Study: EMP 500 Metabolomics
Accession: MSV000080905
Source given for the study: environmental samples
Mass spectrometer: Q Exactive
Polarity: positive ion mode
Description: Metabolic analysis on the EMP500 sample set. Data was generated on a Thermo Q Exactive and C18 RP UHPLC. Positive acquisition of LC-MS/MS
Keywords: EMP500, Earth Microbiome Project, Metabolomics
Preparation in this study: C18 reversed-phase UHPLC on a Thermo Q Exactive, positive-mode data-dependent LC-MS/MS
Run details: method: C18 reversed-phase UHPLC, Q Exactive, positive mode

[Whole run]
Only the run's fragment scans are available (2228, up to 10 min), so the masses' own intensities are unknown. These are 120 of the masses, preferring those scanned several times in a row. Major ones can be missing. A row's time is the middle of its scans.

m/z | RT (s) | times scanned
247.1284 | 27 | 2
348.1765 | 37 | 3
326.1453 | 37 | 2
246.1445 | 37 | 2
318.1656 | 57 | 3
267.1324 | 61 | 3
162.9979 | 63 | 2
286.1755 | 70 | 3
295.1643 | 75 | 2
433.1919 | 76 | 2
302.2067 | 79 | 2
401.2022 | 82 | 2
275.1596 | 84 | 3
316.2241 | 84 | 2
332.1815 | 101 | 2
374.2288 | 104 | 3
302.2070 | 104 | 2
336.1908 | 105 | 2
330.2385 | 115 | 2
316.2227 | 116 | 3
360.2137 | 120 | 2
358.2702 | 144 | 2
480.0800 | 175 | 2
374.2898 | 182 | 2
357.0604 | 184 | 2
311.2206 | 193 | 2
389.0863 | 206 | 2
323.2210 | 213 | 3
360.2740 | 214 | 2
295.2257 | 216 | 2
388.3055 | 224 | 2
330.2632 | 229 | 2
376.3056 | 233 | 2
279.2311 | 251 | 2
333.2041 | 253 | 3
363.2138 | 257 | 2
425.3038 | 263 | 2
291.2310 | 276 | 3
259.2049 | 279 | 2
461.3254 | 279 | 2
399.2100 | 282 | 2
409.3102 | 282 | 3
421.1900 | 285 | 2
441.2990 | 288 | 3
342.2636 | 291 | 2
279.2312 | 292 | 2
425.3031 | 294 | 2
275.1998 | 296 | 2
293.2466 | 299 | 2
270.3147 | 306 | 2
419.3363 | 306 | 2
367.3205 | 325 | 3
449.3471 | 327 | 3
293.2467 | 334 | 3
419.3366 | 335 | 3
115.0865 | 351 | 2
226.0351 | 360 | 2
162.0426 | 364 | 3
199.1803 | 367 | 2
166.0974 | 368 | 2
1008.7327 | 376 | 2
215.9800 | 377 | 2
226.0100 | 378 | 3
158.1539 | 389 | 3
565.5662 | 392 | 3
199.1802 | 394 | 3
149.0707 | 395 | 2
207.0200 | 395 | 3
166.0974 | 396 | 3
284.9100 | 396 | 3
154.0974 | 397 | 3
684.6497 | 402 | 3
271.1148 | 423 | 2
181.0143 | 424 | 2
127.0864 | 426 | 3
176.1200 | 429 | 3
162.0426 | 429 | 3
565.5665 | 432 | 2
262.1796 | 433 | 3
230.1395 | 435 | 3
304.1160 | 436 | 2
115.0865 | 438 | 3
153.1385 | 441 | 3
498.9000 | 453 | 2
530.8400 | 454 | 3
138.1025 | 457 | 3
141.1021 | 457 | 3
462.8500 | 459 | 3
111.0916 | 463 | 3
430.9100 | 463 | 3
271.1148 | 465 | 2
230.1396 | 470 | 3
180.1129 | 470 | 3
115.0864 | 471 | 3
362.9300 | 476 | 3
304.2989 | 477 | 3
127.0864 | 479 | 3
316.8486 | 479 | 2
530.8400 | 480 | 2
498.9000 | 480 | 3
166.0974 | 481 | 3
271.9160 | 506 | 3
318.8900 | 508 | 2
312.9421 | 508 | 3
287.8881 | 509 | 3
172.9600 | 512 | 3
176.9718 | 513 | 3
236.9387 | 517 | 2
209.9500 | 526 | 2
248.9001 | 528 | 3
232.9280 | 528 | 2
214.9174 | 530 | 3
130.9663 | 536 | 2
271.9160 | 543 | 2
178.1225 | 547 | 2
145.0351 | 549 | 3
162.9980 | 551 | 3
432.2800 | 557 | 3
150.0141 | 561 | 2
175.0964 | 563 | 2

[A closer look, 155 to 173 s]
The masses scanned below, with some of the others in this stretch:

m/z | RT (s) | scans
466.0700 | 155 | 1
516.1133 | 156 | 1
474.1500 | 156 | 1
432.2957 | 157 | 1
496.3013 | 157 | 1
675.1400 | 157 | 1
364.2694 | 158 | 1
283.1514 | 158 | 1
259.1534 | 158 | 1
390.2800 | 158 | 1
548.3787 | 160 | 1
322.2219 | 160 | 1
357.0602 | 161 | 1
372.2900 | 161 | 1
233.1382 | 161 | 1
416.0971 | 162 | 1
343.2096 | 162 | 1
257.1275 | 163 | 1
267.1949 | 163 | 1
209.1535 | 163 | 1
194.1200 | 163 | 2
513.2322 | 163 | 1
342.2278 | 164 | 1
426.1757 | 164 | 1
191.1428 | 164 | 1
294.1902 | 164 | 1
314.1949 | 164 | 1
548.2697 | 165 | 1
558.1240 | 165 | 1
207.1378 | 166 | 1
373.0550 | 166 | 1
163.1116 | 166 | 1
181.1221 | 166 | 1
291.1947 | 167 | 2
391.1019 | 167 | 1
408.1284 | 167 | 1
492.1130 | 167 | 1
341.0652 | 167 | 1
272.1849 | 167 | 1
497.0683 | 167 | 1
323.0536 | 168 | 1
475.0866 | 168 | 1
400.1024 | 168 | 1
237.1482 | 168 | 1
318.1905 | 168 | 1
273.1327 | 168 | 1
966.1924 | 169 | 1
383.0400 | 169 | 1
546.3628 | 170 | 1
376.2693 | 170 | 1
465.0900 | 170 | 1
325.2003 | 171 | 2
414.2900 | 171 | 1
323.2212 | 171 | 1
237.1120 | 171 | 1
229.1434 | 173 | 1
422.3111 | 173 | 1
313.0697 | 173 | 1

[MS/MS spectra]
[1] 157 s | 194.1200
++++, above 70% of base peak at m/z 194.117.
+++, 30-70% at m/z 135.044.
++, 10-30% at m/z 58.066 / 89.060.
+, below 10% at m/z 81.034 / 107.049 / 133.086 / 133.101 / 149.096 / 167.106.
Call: C11H16NO2+; most likely C11H15NO2 as [M+H]+. No structure assigned. Confidence 0.82.
Peak formulas, by exact mass: 58.066: C3H8N+; 81.034: C5H5O+; 133.101: C10H13+ loss of CH3NO2; 135.044: C8H7O2+ loss of C3H9N; 149.096: C10H13O+ loss of CH3NO; 167.106: C10H15O2+ loss of HCN; 194.117: C11H16NO2+ precursor
Chance of each structure for C11H15NO2 [M+H]+: Butyl 4-aminobenzoate, CCCCOC(=O)c1ccc(N)cc1: 20%; pentyl pyridine-4-carboxylate, CCCCCOC(=O)c1ccncc1: 4%; other: 76%

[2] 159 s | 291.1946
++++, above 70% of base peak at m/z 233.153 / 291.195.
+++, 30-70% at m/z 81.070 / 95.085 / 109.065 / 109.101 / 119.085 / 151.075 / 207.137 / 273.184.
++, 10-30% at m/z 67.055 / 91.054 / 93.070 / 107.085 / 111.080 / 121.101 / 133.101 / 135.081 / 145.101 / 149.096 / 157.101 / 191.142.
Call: Composition C18H27O3+; not identified further. Confidence 1.00.
Peak formulas, by exact mass: 67.055: C5H7+; 81.070: C6H9+; 91.054: C7H7+; 93.070: C7H9+; 95.085: C7H11+; 107.085: C8H11+; 109.065: C7H9O+; 109.101: C8H13+; 111.080: C7H11O+; 119.085: C9H11+; 121.101: C9H13+; 133.101: C10H13+; 135.081: C9H11O+; 145.101: C11H13+; 149.096: C10H13O+; 151.075: C9H11O2+; 157.101: C12H13+; 191.142: C13H19O+; 207.137: C13H19O2+ loss of C5H8O; 233.153: C15H21O2+ loss of C3H6O; 273.184: C18H25O2+ loss of H2O; 291.195: C18H27O3+ precursor

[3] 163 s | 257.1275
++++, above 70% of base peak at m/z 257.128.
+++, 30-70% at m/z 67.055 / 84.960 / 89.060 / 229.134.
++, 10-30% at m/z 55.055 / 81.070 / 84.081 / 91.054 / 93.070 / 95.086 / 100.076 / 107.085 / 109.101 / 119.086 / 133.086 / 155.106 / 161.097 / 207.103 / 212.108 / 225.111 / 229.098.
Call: Composition C15H17N2O2+; not identified further. This scan alone may not settle the call. Confidence 0.96.
Peak formulas, by exact mass: 55.055: C4H7+; 67.055: C5H7+; 81.070: C6H9+; 84.081: C5H10N+; 91.054: C7H7+; 93.070: C7H9+; 95.086: C7H11+; 100.076: C5H10NO+; 107.085: C8H11+; 109.101: C8H13+; 119.086: C9H11+; 161.097: C11H13O+ loss of C4H4N2O; 212.108: C14H14NO+ loss of CH3NO; 229.098: C13H13N2O2+ loss of C2H4; 229.134: C14H17N2O+ loss of CO; 257.128: C15H17N2O2+ precursor

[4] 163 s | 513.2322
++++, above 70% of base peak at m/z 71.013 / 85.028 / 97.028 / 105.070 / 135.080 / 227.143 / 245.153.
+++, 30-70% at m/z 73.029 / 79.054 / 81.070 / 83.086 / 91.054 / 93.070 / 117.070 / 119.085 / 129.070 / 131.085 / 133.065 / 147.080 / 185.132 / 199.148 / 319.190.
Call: Composition C25H37O11+; not identified further. Confidence 0.90.
Peak formulas, by exact mass: 71.013: C3H3O2+; 73.029: C3H5O2+; 79.054: C6H7+; 81.070: C6H9+; 83.086: C6H11+; 85.028: C4H5O2+; 91.054: C7H7+; 93.070: C7H9+; 97.028: C5H5O2+; 105.070: C8H9+; 117.070: C9H9+; 119.085: C9H11+; 129.070: C10H9+; 131.085: C10H11+; 133.065: C9H9O+; 135.080: C9H11O+; 147.080: C10H11O+; 185.132: C14H17+; 199.148: C15H19+; 227.143: C16H19O+; 245.153: C16H21O2+; 319.190: C19H27O4+

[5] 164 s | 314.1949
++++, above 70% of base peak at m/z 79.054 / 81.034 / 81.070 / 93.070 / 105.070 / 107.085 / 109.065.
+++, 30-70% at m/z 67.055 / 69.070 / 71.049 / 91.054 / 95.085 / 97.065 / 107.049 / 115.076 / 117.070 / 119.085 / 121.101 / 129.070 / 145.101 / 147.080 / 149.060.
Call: Composition C16H28NO5+; not identified further. Confidence 0.99.
Peak formulas, by exact mass: 67.055: C5H7+; 69.070: C5H9+; 71.049: C4H7O+; 79.054: C6H7+; 81.034: C5H5O+; 81.070: C6H9+; 91.054: C7H7+; 93.070: C7H9+; 95.085: C7H11+; 97.065: C6H9O+; 105.070: C8H9+; 107.049: C7H7O+; 107.085: C8H11+; 109.065: C7H9O+; 115.076: C6H11O2+; 117.070: C9H9+; 119.085: C9H11+; 121.101: C9H13+; 129.070: C10H9+; 145.101: C11H13+; 147.080: C10H11O+; 149.060: C9H9O2+

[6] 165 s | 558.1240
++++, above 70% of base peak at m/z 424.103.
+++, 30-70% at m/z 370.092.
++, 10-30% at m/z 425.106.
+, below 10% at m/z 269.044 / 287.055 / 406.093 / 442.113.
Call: Candidate ion formulas, none certain: C26H24NO13+ 0.76; C18H30N3O13P2+ 0.23. If right, neutral C26H20O13, [M+NH4]+. If C26H24NO13+: assigned ions: 442.113 C22H20NO9+, 424.103 C22H18NO8+, 370.092 C19H16NO7+, 269.044 C15H9O5+. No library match.

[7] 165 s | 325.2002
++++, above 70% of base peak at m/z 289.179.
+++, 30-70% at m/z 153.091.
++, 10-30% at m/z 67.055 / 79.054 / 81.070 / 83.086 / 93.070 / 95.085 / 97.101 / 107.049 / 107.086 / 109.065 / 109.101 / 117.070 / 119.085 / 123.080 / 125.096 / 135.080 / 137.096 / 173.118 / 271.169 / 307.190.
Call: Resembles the [M+H-H2O]+ spectrum of FA 18:2;O3 (m/z 311.2217); the precursor differs by +O -H2. That gives C18H29O5+. The formula is firmer than the structure.
Peak formulas, by exact mass: 67.055: C5H7+; 79.054: C6H7+; 81.070: C6H9+; 83.086: C6H11+; 93.070: C7H9+; 95.085: C7H11+; 97.101: C7H13+; 107.049: C7H7O+; 107.086: C8H11+; 109.065: C7H9O+; 109.101: C8H13+; 117.070: C9H9+; 119.085: C9H11+; 123.080: C8H11O+; 125.096: C8H13O+; 135.080: C9H11O+; 137.096: C9H13O+; 271.169: C18H23O2+ loss of 3 H2O; 289.179: C18H25O3+ loss of 2 H2O; 307.190: C18H27O4+ loss of H2O

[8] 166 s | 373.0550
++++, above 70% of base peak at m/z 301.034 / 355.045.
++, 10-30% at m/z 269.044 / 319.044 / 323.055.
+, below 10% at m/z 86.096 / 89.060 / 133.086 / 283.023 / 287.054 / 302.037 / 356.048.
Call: Composition C18H13O9+; not identified further. Confidence 0.94.
Peak formulas, by exact mass: 269.044: C15H9O5+; 287.054: C15H11O6+ loss of C3H2O3; 301.034: C15H9O7+ loss of C3H4O2; 319.044: C15H11O8+ loss of C3H2O; 355.045: C18H11O8+ loss of H2O

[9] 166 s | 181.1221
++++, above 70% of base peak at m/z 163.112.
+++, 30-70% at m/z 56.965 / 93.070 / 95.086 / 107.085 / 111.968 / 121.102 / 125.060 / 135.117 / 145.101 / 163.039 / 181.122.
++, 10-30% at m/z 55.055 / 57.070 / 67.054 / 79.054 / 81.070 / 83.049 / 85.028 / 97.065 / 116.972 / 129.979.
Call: C11H17O2+; most likely C11H16O2 as [M+H]+. No structure assigned. Confidence 0.88.
Peak formulas, by exact mass: 55.055: C4H7+; 57.070: C4H9+; 67.054: C5H7+; 79.054: C6H7+; 81.070: C6H9+; 83.049: C5H7O+ loss of C6H10O; 85.028: C4H5O2+ loss of C7H12; 93.070: C7H9+ loss of C4H8O2; 95.086: C7H11+ loss of C4H6O2; 97.065: C6H9O+ loss of C5H8O; 107.085: C8H11+ loss of C3H6O2; 121.102: C9H13+ loss of C2H4O2; 125.060: C7H9O2+ loss of C4H8; 135.117: C10H15+ loss of CH2O2; 145.101: C11H13+ loss of 2 H2O; 163.112: C11H15O+ loss of H2O; 181.122: C11H17O2+ precursor

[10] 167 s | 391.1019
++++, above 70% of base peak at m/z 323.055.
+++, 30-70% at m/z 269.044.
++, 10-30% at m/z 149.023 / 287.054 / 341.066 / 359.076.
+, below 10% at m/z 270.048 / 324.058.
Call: [M+H]+ of C19H18O9; probably COCc1c(O)c(C(=O)O)c(C)c2c1OC(=O)c1c(C)cc(O)c(CO)c1O2 or a near isomer. Confidence 0.77.
Peak formulas, by exact mass: 149.023: C8H5O3+; 269.044: C15H9O5+; 287.054: C15H11O6+; 323.055: C18H11O6+; 341.066: C18H13O7+; 359.076: C18H15O8+ loss of CH4O
Chance of each structure for C19H18O9 [M+H]+: COCc1c(O)c(C(=O)O)c(C)c2c1OC(=O)c1c(C)cc(O)c(CO)c1O2: 37%; COCc1c(O)cc(C)c2c1Oc1c(C)c(C(=O)O)c(O)c(CO)c1OC2=O (in silico): 4%; other: 59%

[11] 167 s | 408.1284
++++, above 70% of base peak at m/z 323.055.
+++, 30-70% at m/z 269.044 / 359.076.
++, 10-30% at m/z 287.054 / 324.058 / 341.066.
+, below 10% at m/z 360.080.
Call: Comes out with scan 10, and the two masses fit one molecule, C19H18O9, as [M+H]+ there and [M+NH4]+ here. Level 3: C19H18O9 | [M+NH4]+ | COCc1c(O)c(C(=O)O)c(C)c2c1OC(=O)c1c(C)cc(O)c(CO)c1O2 or isomer. Belongs to Phenylpropanoids and polyketides > Depsides and depsidones.
Peak formulas, by exact mass: 287.054: C15H11O6+; 323.055: C18H11O6+; 341.066: C18H13O7+; 359.076: C18H15O8+

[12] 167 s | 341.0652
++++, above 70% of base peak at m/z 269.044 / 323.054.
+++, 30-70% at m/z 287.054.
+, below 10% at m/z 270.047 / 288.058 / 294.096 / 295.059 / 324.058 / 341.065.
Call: Composition C18H13O7+; not identified further. Confidence 1.00.
Peak formulas, by exact mass: 269.044: C15H9O5+ loss of C3H4O2; 287.054: C15H11O6+ loss of C3H2O; 295.059: C17H11O5+ loss of CH2O2; 323.054: C18H11O6+ loss of H2O; 341.065: C18H13O7+ precursor

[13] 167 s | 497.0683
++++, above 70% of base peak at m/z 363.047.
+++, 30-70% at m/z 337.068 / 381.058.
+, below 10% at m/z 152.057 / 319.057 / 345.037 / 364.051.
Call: C22H18NaO12+; most likely C22H18O12 as [M+Na]+. No structure assigned. Confidence 0.99.
Peak formulas, by exact mass: 319.057: C17H12NaO5+; 337.068: C17H14NaO6+; 345.037: C18H10NaO6+; 363.047: C18H12NaO7+; 381.058: C18H14NaO8+
Chance of each structure for C22H18O12 [M+Na]+: Cc1cc(O)c(CO)c2c1C(=O)Oc1c(COC(=O)C=CC(=O)O)c(O)c(C(=O)O)c(C)c1O2: 10%; other: 90%

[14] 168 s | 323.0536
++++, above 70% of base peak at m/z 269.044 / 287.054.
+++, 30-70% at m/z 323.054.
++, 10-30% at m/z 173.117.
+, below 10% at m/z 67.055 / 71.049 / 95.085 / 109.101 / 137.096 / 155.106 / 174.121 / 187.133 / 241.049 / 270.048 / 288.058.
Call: Composition C18H11O6+; not identified further. Confidence 0.98.
Peak formulas, by exact mass: 269.044: C15H9O5+ loss of C3H2O; 323.054: C18H11O6+ precursor

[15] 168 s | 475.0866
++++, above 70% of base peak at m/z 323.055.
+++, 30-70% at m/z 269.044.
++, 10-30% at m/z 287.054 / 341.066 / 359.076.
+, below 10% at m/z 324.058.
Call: Appears at about the same time as scan 13, and together they fit one molecule, C22H18O12, as [M+Na]+ there and [M+H]+ here. [M+H]+ of C22H18O12; probably Cc1cc(O)c(CO)c2c1C(=O)Oc1c(COC(=O)C=CC(=O)O)c(O)c(C(=O)O)c(C)c1O2 or a near isomer. Confidence 0.86. Likely class: Depsides and depsidones.
Peak formulas, by exact mass: 269.044: C15H9O5+; 287.054: C15H11O6+; 323.055: C18H11O6+; 341.066: C18H13O7+; 359.076: C18H15O8+
Chance of each structure for C22H18O12 [M+H]+: Cc1cc(O)c(CO)c2c1C(=O)Oc1c(COC(=O)C=CC(=O)O)c(O)c(C(=O)O)c(C)c1O2: 45%; other: 55%

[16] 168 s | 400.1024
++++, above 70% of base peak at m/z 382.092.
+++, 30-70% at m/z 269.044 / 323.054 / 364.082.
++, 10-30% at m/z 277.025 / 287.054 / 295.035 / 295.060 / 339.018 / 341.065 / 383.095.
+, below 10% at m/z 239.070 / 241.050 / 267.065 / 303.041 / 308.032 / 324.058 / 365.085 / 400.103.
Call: Composition C20H18NO8+; not identified further. Confidence 0.91.
Peak formulas, by exact mass: 241.050: C14H9O4+; 267.065: C16H11O4+; 269.044: C15H9O5+; 287.054: C15H11O6+; 295.060: C17H11O5+; 323.054: C18H11O6+ loss of C2H7NO2; 341.065: C18H13O7+ loss of C2H5NO; 364.082: C20H14NO6+ loss of 2 H2O; 382.092: C20H16NO7+ loss of H2O; 400.103: C20H18NO8+ precursor

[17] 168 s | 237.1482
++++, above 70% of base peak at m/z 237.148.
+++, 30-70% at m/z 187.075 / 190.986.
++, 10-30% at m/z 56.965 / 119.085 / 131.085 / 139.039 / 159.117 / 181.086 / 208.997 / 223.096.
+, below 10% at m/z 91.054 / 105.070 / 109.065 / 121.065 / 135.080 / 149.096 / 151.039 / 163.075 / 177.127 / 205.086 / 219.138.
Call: Composition C14H21O3+; not identified further. Confidence 0.90.
Peak formulas, by exact mass: 91.054: C7H7+; 105.070: C8H9+; 109.065: C7H9O+; 119.085: C9H11+; 121.065: C8H9O+; 131.085: C10H11+; 135.080: C9H11O+; 139.039: C7H7O3+ loss of C7H14; 149.096: C10H13O+ loss of C4H8O2; 151.039: C8H7O3+ loss of C6H14; 159.117: C12H15+ loss of C2H6O3; 163.075: C10H11O2+ loss of C4H10O; 177.127: C12H17O+ loss of C2H4O2; 181.086: C10H13O3+ loss of C4H8; 219.138: C14H19O2+ loss of H2O; 237.148: C14H21O3+ precursor

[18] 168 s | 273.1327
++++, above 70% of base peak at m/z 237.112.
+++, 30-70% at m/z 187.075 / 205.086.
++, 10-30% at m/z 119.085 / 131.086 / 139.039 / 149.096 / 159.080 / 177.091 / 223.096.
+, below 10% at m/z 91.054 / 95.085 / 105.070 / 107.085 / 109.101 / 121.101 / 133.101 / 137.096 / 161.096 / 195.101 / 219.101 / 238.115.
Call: C13H21O6+; most likely C13H20O6 as [M+H]+. No structure assigned. Confidence 0.97.
Peak formulas, by exact mass: 91.054: C7H7+; 95.085: C7H11+; 105.070: C8H9+; 107.085: C8H11+; 109.101: C8H13+; 119.085: C9H11+; 121.101: C9H13+; 131.086: C10H11+; 133.101: C10H13+; 137.096: C9H13O+; 139.039: C7H7O3+; 149.096: C10H13O+; 159.080: C11H11O+; 161.096: C11H13O+; 177.091: C11H13O2+; 187.075: C12H11O2+; 195.101: C11H15O3+ loss of C2H6O3; 205.086: C12H13O3+; 219.101: C13H15O3+ loss of 3 H2O; 223.096: C12H15O4+; 237.112: C13H17O4+ loss of 2 H2O

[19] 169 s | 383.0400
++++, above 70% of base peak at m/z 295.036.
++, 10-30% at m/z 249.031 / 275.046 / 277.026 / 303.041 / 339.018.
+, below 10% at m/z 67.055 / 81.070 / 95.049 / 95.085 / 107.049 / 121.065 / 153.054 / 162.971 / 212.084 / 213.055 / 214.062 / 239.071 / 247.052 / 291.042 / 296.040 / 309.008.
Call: Fragments with one fitting formula: 107.049 C7H7O+, 95.085 C7H11+. No confident formula. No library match.

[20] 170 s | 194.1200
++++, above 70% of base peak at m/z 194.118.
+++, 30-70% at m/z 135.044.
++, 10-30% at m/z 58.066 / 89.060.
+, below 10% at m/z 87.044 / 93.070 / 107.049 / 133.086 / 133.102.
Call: C11H16NO2+; most likely C11H15NO2 as [M+H]+. No structure assigned. Confidence 0.82.
Peak formulas, by exact mass: 58.066: C3H8N+; 107.049: C7H7O+ loss of C4H9NO; 135.044: C8H7O2+ loss of C3H9N; 194.118: C11H16NO2+ precursor
Chance of each structure for C11H15NO2 [M+H]+: Butyl 4-aminobenzoate, CCCCOC(=O)c1ccc(N)cc1: 20%; pentyl pyridine-4-carboxylate, CCCCCOC(=O)c1ccncc1: 4%; other: 76%

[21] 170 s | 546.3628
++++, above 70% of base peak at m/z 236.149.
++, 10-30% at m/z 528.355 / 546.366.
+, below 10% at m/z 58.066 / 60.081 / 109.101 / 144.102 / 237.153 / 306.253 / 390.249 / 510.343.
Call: Best ion formula, uncertain: C28H52NO9+. Confidence 0.51.
Peak formulas, by exact mass: 58.066: C3H8N+; 144.102: C7H14NO2+; 236.149: C10H22NO5+; 390.249: C19H36NO7+; 510.343: C28H48NO7+ loss of 2 H2O; 528.355: C28H50NO8+ loss of H2O; 546.366: C28H52NO9+ precursor

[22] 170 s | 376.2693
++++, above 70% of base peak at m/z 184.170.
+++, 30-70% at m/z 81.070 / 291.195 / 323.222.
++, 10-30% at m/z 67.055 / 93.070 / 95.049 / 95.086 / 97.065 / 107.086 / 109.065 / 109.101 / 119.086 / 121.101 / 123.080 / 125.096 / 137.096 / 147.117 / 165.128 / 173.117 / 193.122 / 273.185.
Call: Composition C19H38NO6+; not identified further. Confidence 1.00.
Peak formulas, by exact mass: 67.055: C5H7+; 81.070: C6H9+; 93.070: C7H9+; 95.049: C6H7O+; 95.086: C7H11+; 97.065: C6H9O+; 107.086: C8H11+; 109.065: C7H9O+; 109.101: C8H13+; 119.086: C9H11+; 121.101: C9H13+; 123.080: C8H11O+; 125.096: C8H13O+; 137.096: C9H13O+; 147.117: C11H15+; 165.128: C11H17O+; 173.117: C9H17O3+; 184.170: C11H22NO+; 193.122: C12H17O2+; 273.185: C18H25O2+; 291.195: C18H27O3+; 323.222: C19H31O4+ loss of 2 H2O + NH3

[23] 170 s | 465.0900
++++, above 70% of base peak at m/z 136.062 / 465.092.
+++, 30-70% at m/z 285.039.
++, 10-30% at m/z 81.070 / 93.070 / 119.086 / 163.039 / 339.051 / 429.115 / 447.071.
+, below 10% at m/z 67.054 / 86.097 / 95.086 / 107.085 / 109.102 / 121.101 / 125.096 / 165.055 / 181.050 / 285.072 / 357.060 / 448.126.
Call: Best ion formula, uncertain: C17H15ClN10NaO3+. Confidence 0.61.
Peak formulas, by exact mass: 67.054: C5H7+; 81.070: C6H9+; 93.070: C7H9+; 95.086: C7H11+; 107.085: C8H11+; 119.086: C9H11+; 121.101: C9H13+; 136.062: C5H6N5+; 165.055: C9H9O3+; 429.115: C17H14N10NaO3+ loss of HCl; 465.092: C17H15ClN10NaO3+ precursor

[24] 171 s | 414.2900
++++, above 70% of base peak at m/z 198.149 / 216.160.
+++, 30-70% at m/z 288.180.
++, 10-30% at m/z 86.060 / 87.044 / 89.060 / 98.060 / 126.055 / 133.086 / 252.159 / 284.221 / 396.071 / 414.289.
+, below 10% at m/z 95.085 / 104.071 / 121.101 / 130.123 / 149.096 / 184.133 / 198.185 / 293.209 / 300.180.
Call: Fragments with one fitting formula: 133.086 C6H13O3+, 130.123 C7H16NO+, 126.055 C6H8NO2+, 121.101 C9H13+, 104.071 C4H10NO2+, 98.060 C5H8NO+, 95.085 C7H11+, 89.060 C4H9O2+, 87.044 C4H7O2+, 86.060 C4H8NO+. No confident formula. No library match.

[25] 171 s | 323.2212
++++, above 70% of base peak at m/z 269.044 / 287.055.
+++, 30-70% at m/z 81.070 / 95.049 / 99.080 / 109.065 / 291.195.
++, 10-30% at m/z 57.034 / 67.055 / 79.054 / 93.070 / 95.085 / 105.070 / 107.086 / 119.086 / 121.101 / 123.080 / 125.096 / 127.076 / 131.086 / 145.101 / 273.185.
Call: Losses from the precursor: CH4O to 291.195. Fragments with one fitting formula: 145.101 C11H13+, 131.086 C10H11+, 127.076 C7H11O2+, 125.096 C8H13O+, 121.101 C9H13+, 119.086 C9H11+, 109.065 C7H9O+, 107.086 C8H11+, 105.070 C8H9+, 95.085 C7H11+, 95.049 C6H7O+, 93.070 C7H9+, 81.070 C6H9+, 79.054 C6H7+, 67.055 C5H7+, 57.034 C3H5O+. No confident formula. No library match.

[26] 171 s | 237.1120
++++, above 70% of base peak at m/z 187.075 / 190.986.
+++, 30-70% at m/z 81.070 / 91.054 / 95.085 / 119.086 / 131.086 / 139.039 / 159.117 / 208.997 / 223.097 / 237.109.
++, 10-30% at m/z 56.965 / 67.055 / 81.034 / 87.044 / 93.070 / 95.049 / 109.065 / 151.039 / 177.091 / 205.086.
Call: Appears at about the same time as scan 18, and together they fit one molecule, C13H20O6, as [M+H]+ there and [M+H-2H2O]+ here. That would make the ion C13H17O4+.
Peak formulas, by exact mass: 67.055: C5H7+; 81.034: C5H5O+; 81.070: C6H9+; 87.044: C4H7O2+; 91.054: C7H7+; 93.070: C7H9+; 95.049: C6H7O+; 95.085: C7H11+; 109.065: C7H9O+; 119.086: C9H11+; 131.086: C10H11+; 139.039: C7H7O3+ loss of C6H10O; 151.039: C8H7O3+ loss of C5H10O; 159.117: C12H15+ loss of CH2O4; 177.091: C11H13O2+ loss of C2H4O2; 187.075: C12H11O2+; 205.086: C12H13O3+ loss of CH4O; 223.097: C12H15O4+ loss of CH2; 237.109: C13H17O4+ precursor
Chance of each structure for C13H16O4 [M+H]+: COC(=O)C1=C(C)C2(CC=C(C)CC2)OC1=O: 5%; COC(=O)c1ccc(C2(O)CC3CCC2C3)o1: 4%; COC(=O)C1=C(C2CCC=CCO2)CCC1=O: 3%; other: 88%

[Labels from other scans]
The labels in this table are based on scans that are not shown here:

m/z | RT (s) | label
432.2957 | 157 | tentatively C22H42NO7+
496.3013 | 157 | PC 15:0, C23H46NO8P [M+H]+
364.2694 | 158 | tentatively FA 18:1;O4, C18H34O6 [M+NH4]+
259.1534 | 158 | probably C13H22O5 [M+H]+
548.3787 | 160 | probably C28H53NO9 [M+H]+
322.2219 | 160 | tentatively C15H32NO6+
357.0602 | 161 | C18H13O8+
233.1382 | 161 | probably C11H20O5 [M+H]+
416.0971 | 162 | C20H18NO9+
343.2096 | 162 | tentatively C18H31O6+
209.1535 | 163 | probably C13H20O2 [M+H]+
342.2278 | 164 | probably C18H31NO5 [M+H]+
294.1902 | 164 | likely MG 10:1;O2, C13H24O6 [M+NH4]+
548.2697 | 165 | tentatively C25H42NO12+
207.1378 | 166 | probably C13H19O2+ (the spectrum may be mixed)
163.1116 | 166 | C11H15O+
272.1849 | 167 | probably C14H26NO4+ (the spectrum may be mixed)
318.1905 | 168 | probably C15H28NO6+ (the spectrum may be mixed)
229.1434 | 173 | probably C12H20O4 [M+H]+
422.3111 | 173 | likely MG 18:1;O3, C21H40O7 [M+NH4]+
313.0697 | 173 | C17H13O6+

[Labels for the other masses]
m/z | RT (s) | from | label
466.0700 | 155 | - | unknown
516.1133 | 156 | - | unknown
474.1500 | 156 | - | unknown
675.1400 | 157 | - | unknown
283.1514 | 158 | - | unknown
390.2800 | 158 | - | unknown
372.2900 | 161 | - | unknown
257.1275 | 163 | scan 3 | probably C15H17N2O2+
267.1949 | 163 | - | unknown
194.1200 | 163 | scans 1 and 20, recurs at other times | probably C11H15NO2 [M+H]+ (perhaps background, or a peak's tail)
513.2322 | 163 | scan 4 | C25H37O11+
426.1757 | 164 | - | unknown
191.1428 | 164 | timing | probably [M+H-H2O]+ of the molecule that gives 209.1535 (C13H20O2)
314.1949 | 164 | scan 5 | C16H28NO5+
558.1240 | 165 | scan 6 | unknown
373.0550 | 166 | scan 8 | C18H13O9+
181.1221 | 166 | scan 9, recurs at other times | probably C11H16O2 [M+H]+ (perhaps background, or a peak's tail)
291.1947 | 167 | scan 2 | C18H27O3+
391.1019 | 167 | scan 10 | likely COCc1c(O)c(C(=O)O)c(C)c2c1OC(=O)c1c(C)cc(O)c(CO)c1O2 or an isomer, C19H18O9 [M+H]+
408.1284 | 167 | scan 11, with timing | probably [M+NH4]+ of the molecule that gives 391.1019 (C19H18O9)
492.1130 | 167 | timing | probably [M+NH4]+ of the molecule that gives 475.0866 (C22H18O12)
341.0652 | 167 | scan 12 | C18H13O7+
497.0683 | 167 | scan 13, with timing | probably [M+Na]+ of the molecule that gives 475.0866 (C22H18O12)
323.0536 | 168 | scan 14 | C18H11O6+
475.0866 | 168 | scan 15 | likely Cc1cc(O)c(CO)c2c1C(=O)Oc1c(COC(=O)C=CC(=O)O)c(O)c(C(=O)O)c(C)c1O2 or an isomer, C22H18O12 [M+H]+
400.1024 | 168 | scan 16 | C20H18NO8+
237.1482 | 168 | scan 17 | C14H21O3+
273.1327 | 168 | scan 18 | probably C13H20O6 [M+H]+
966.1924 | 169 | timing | probably [2M+NH4]+ of the molecule that gives 475.0866 (C22H18O12)
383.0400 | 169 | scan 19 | unknown
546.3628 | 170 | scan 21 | tentatively C28H52NO9+
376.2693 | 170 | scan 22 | C19H38NO6+
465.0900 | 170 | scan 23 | tentatively C17H15ClN10NaO3+
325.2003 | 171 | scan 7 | C18H29O5+
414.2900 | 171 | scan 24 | unknown
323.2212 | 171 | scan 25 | unknown
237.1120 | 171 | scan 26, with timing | probably [M+H-2H2O]+ of the molecule that gives 273.1327 (C13H20O6)

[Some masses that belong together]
- At 163 s, 2 masses probably come from one molecule, C13H20O2: 209.1535 [M+H]+ and 191.1428 [M+H-H2O]+.
- At 167 s, 2 masses probably come from one molecule, likely COCc1c(O)c(C(=O)O)c(C)c2c1OC(=O)c1c(C)cc(O)c(CO)c1O2 or an isomer (C19H18O9): 391.1019 [M+H]+ and 408.1284 [M+NH4]+.
- At 168 s, 4 masses probably come from one molecule, likely Cc1cc(O)c(CO)c2c1C(=O)Oc1c(COC(=O)C=CC(=O)O)c(O)c(C(=O)O)c(C)c1O2 or an isomer (C22H18O12): 475.0866 [M+H]+, 497.0683 [M+Na]+, 492.1130 [M+NH4]+ and 966.1924 [2M+NH4]+.
- At 168 s, 2 masses probably come from one molecule, C13H20O6: 273.1327 [M+H]+ and 237.1120 [M+H-2H2O]+.